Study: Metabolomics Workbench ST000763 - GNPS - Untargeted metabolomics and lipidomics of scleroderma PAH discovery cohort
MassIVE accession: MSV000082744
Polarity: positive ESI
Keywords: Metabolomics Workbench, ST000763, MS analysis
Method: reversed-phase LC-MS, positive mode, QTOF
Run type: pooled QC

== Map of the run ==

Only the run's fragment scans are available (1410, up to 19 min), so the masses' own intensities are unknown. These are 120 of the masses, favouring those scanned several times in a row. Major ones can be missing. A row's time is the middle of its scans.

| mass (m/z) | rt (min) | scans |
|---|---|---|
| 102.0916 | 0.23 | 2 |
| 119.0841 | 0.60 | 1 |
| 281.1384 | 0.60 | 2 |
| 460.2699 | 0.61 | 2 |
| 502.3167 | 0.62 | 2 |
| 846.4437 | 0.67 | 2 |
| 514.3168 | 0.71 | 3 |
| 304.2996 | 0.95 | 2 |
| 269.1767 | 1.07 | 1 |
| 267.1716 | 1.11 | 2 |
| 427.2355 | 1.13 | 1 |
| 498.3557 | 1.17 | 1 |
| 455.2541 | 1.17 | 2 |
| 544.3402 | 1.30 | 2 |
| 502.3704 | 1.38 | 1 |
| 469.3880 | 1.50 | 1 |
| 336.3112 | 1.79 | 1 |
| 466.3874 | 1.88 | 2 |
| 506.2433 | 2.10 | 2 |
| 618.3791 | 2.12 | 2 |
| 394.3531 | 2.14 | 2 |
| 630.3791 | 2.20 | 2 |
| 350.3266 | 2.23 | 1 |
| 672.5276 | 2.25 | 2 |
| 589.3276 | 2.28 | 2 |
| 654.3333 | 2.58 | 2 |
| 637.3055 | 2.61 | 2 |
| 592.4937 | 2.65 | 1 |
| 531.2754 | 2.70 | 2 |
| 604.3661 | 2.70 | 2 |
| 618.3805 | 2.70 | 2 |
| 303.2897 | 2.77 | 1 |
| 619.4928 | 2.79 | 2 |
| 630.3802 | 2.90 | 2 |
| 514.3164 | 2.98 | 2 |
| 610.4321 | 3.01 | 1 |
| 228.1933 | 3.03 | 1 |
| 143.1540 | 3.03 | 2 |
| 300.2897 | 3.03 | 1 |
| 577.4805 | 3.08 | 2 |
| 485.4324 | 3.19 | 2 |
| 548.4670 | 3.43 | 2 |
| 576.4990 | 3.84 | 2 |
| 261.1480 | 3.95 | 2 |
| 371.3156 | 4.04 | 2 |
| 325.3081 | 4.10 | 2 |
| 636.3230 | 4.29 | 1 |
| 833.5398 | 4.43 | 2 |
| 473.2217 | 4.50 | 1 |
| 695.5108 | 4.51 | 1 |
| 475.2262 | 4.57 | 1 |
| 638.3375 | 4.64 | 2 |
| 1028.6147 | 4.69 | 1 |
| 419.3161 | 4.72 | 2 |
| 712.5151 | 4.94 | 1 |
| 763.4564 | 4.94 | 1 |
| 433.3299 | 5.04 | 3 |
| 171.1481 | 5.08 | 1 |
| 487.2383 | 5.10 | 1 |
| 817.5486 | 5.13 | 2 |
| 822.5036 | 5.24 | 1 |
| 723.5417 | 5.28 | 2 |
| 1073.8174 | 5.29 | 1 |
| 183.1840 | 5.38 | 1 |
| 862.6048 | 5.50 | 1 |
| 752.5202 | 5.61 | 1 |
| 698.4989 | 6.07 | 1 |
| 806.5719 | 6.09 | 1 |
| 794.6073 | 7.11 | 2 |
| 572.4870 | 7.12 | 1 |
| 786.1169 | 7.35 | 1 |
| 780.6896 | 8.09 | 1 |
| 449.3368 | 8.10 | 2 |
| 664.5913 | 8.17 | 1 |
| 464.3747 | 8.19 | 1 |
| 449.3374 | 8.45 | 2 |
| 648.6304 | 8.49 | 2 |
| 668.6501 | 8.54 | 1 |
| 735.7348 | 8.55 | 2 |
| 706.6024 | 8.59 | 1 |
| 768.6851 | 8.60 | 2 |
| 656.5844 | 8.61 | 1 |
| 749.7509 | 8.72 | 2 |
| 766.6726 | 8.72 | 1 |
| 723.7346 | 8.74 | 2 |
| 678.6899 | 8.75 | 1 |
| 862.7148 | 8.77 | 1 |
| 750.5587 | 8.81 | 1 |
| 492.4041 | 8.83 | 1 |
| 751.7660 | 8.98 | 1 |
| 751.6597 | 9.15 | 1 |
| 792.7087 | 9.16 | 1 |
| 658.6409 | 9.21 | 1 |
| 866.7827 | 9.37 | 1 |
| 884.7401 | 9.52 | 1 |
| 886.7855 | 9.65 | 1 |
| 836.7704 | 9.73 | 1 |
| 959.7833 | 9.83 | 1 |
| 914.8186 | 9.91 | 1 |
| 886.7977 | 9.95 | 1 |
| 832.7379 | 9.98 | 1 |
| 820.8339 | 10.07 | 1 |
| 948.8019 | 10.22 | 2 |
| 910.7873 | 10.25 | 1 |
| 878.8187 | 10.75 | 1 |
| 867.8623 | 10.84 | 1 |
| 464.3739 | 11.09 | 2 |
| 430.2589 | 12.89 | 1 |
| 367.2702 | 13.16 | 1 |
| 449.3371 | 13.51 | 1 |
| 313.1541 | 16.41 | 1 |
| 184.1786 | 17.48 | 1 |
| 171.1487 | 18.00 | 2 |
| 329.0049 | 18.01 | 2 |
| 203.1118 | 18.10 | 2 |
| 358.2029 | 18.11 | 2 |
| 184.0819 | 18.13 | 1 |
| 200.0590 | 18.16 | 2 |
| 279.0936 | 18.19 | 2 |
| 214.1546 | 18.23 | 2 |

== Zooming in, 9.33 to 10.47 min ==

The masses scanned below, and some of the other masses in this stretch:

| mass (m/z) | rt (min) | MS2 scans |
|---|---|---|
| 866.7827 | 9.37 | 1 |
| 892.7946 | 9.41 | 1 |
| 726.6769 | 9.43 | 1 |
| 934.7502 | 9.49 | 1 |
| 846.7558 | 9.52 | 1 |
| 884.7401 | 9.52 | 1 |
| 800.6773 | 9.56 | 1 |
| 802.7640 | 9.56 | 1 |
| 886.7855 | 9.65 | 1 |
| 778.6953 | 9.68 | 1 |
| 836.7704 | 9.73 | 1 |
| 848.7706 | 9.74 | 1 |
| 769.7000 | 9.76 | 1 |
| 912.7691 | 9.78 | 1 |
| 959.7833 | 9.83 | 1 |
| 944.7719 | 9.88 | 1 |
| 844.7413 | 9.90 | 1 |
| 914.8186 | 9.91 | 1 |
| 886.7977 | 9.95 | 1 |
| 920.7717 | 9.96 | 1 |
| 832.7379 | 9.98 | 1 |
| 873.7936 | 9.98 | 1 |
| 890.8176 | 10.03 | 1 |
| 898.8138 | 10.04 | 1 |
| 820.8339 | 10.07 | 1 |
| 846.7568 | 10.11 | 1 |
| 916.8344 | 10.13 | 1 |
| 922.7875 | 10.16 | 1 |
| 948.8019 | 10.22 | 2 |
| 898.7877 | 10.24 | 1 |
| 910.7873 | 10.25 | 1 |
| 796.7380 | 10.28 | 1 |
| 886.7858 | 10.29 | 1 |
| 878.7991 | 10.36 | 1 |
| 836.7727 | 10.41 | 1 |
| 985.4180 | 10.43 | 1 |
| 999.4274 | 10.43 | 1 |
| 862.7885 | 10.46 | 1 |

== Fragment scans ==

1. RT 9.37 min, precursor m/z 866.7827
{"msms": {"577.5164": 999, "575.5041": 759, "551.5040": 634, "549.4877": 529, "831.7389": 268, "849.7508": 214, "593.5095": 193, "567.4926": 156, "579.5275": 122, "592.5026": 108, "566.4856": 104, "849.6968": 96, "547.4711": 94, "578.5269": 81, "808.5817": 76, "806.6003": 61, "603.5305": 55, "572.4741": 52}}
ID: C53H104NO7+; most likely C53H100O7 as [M+NH4]+. No structure assigned. Class: Glycerolipids.
Fragment ions:
  m/z 549.4877 C35H65O4+
  m/z 551.5040 C35H67O4+
  m/z 577.5164 C37H69O4+
  m/z 592.5026 C37H68O5+•
  m/z 831.7389 C53H99O6+ (loss of H2O + NH3)
  m/z 849.7508 C53H101O7+ (loss of NH3)

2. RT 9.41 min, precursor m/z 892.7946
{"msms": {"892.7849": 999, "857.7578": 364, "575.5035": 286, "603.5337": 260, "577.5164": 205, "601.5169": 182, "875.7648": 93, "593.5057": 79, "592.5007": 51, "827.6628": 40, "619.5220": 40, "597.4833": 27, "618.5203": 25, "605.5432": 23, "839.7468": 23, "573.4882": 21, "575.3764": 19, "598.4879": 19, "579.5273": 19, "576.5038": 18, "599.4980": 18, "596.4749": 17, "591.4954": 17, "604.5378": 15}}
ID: Precursor loses NH3 to 875.7648, H2O + NH3 to 857.7578. No formula scored well. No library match.

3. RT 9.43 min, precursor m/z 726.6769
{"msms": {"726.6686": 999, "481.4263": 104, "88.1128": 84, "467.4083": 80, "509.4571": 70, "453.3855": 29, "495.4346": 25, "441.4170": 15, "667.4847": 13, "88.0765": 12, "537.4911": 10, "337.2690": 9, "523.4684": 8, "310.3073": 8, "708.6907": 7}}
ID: By mass alone: 88.1128 C5H14N+, 88.0765 C4H10NO+. No formula scored well. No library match.

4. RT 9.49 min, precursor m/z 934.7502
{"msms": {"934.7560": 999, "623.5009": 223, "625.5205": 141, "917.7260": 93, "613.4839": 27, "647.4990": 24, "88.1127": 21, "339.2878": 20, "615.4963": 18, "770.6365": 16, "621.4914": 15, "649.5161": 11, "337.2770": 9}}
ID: C59H100NO7+; most likely C59H96O7 as [M+NH4]+. No structure assigned. Class: Glycerolipids.
Fragment ions:
  m/z 339.2878 C21H39O3+
  m/z 613.4839 C39H65O5+
  m/z 615.4963 C39H67O5+
  m/z 621.4914 C41H65O4+
  m/z 623.5009 C41H67O4+
  m/z 625.5205 C41H69O4+
  m/z 649.5161 C43H69O4+
  m/z 917.7260 C59H97O7+ (loss of NH3)
  m/z 934.7560 C59H100NO7+ (precursor)

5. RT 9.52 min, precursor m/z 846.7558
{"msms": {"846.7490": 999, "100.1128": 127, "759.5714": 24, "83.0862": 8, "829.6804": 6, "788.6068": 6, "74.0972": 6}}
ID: By mass alone: 100.1128 C6H14N+, 83.0862 C6H11+. No formula scored well. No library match.

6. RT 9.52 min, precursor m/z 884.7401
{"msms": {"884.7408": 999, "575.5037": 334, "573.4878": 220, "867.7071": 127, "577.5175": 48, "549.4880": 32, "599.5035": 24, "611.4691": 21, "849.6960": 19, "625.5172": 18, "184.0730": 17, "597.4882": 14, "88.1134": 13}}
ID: Best ion formula, uncertain: C55H98NO7+.
Fragment ions:
  m/z 549.4880 C35H65O4+
  m/z 573.4878 C37H65O4+
  m/z 575.5037 C37H67O4+
  m/z 577.5175 C37H69O4+
  m/z 597.4882 C39H65O4+
  m/z 599.5035 C39H67O4+
  m/z 611.4691 C39H63O5+
  m/z 625.5172 C41H69O4+
  m/z 849.6960 C55H93O6+ (loss of H2O + NH3)
  m/z 867.7071 C55H95O7+ (loss of NH3)
  m/z 884.7408 C55H98NO7+ (precursor)

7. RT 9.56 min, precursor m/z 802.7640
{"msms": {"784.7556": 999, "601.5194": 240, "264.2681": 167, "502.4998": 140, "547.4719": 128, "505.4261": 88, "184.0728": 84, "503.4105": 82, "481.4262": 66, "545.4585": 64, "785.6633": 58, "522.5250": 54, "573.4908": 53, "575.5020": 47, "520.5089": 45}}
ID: Tentatively CCCCCCCCC=CCCCCCCCC(=O)OCC(NC(=O)CCCCCCCCCCCCCCC)C(O)C=CCCCCCCCCCCCCC or a related isomer (C52H99NO4, [M+H]+).
Fragment ions:
  m/z 264.2681 C18H34N+
  m/z 481.4262 C30H57O4+
  m/z 502.4998 C34H64NO+
  m/z 505.4261 C32H57O4+
  m/z 520.5089 C34H66NO2+
  m/z 522.5250 C34H68NO2+
  m/z 547.4719 C35H63O4+
  m/z 575.5020 C37H67O4+
  m/z 784.7556 C52H98NO3+ (loss of H2O)

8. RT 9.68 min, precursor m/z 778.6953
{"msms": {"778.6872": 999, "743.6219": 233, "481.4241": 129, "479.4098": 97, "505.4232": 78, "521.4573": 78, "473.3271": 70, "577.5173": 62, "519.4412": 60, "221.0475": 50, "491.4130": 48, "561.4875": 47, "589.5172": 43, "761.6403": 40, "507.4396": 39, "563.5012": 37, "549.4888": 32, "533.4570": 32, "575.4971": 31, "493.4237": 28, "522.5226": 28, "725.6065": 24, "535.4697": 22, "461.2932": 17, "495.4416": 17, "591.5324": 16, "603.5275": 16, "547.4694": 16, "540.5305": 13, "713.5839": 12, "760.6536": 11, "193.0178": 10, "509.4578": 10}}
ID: The ion is C48H92NO6+. Class: Glycerolipids.
Fragment ions:
  m/z 479.4098 C30H55O4+
  m/z 481.4241 C30H57O4+
  m/z 491.4130 C31H55O4+
  m/z 493.4237 C31H57O4+
  m/z 495.4416 C31H59O4+
  m/z 505.4232 C32H57O4+
  m/z 507.4396 C32H59O4+
  m/z 509.4578 C32H61O4+
  m/z 519.4412 C33H59O4+
  m/z 521.4573 C33H61O4+
  m/z 522.5226 C34H68NO2+
  m/z 533.4570 C34H61O4+
  m/z 535.4697 C34H63O4+
  m/z 547.4694 C35H63O4+
  m/z 549.4888 C35H65O4+
  m/z 561.4875 C36H65O4+
  m/z 563.5012 C36H67O4+
  m/z 577.5173 C37H69O4+
  m/z 589.5172 C38H69O4+ (loss of C10H23NO2)
  m/z 591.5324 C38H71O4+ (loss of C10H21NO2)
  m/z 778.6872 C48H92NO6+ (precursor)

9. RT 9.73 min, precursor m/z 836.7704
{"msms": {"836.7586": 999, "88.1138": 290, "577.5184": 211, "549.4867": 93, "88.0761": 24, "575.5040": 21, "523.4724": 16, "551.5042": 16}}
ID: The ion is C52H102NO6+.
Fragment ions:
  m/z 523.4724 C33H63O4+
  m/z 549.4867 C35H65O4+
  m/z 551.5042 C35H67O4+
  m/z 577.5184 C37H69O4+

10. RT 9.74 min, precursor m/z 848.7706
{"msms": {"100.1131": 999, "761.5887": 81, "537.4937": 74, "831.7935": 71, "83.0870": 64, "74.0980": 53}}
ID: Best ion formula, uncertain: C53H102NO6+. Class: Glycerolipids. A better scan would help confirm this.

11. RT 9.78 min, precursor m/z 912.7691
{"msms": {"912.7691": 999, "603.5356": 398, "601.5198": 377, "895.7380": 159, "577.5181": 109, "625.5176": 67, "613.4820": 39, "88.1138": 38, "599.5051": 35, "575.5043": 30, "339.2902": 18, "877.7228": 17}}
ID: Best ion formula, uncertain: C57H102NO7+.
Fragment ions:
  m/z 339.2902 C21H39O3+
  m/z 575.5043 C37H67O4+
  m/z 577.5181 C37H69O4+
  m/z 599.5051 C39H67O4+
  m/z 601.5198 C39H69O4+
  m/z 603.5356 C39H71O4+
  m/z 613.4820 C39H65O5+
  m/z 625.5176 C41H69O4+
  m/z 877.7228 C57H97O6+ (loss of H2O + NH3)
  m/z 895.7380 C57H99O7+ (loss of NH3)
  m/z 912.7691 C57H102NO7+ (precursor)

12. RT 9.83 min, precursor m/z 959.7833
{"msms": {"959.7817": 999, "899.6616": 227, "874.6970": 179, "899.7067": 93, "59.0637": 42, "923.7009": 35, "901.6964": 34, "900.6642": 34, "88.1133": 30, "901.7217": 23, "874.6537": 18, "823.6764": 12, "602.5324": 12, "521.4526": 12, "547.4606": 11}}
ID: The ion is C61H103N2O6+. Another ion of the same compound would help confirm this.

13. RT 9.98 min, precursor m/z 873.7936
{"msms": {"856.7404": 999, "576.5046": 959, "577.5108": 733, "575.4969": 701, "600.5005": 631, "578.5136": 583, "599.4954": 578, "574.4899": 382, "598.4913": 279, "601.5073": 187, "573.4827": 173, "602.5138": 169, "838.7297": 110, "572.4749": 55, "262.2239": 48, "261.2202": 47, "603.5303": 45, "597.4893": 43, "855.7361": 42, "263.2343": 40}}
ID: Best ion formula, uncertain: C56H105O6+. Another ion of the same compound would help confirm this.

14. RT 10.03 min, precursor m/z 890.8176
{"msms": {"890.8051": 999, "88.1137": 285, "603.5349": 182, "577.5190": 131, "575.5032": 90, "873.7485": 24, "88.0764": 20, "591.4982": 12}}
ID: The ion is C56H108NO6+. Class: Glycerolipids.
Fragment ions:
  m/z 575.5032 C37H67O4+
  m/z 577.5190 C37H69O4+
  m/z 591.4982 C37H67O5+
  m/z 603.5349 C39H71O4+

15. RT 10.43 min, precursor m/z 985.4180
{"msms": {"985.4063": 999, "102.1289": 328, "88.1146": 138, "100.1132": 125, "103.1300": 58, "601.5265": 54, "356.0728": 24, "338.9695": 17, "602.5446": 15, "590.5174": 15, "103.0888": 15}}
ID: By mass alone: 102.1289 C6H16N+, 100.1132 C6H14N+. No formula scored well. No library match.

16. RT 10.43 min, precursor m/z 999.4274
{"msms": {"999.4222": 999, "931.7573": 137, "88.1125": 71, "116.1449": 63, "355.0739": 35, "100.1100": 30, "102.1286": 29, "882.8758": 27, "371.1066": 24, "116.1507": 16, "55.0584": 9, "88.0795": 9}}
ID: By mass alone: 102.1286 C6H16N+, 88.1125 C5H14N+. No formula scored well. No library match.

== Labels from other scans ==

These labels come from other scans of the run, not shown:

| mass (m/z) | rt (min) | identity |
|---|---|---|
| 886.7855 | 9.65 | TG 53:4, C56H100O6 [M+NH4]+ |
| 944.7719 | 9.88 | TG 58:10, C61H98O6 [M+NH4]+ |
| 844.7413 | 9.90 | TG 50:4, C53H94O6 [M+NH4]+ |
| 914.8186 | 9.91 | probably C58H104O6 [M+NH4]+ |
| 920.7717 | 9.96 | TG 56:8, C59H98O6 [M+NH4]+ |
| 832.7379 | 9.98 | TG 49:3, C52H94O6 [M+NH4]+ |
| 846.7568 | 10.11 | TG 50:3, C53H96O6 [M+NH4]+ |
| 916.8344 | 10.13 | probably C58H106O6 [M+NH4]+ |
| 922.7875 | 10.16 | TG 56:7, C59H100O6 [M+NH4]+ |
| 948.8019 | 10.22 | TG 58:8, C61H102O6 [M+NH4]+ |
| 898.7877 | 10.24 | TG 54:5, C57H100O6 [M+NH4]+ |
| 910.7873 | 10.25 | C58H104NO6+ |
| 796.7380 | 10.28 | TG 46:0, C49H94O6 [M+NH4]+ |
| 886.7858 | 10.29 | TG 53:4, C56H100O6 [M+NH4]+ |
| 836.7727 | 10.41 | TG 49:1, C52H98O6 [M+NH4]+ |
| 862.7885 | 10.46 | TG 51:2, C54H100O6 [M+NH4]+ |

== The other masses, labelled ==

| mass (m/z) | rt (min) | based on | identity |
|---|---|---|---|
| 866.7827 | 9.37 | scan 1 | probably C53H100O7 [M+NH4]+ |
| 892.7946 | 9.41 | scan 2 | no label |
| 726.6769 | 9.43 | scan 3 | no label |
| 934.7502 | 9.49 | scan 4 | probably C59H96O7 [M+NH4]+ |
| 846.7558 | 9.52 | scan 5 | no label |
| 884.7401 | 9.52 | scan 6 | tentatively C55H98NO7+ |
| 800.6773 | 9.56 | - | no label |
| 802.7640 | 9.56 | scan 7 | tentatively CCCCCCCCC=CCCCCCCCC(=O)OCC(NC(=O)CCCCCCCCCCCCCCC)C(O)C=CCCCCCCCCCCCCC or an isomer, C52H99NO4 [M+H]+ |
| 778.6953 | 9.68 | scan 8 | C48H92NO6+ |
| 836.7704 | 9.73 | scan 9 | C52H102NO6+ |
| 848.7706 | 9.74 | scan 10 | tentatively C53H102NO6+ |
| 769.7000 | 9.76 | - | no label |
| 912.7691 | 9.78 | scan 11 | tentatively C57H102NO7+ |
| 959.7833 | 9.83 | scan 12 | probably C61H103N2O6+ |
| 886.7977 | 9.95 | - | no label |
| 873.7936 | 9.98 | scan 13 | tentatively C56H105O6+ |
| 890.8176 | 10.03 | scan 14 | C56H108NO6+ |
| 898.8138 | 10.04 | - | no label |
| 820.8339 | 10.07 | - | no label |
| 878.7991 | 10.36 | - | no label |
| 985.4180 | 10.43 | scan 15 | no label |
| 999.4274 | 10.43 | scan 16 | no label |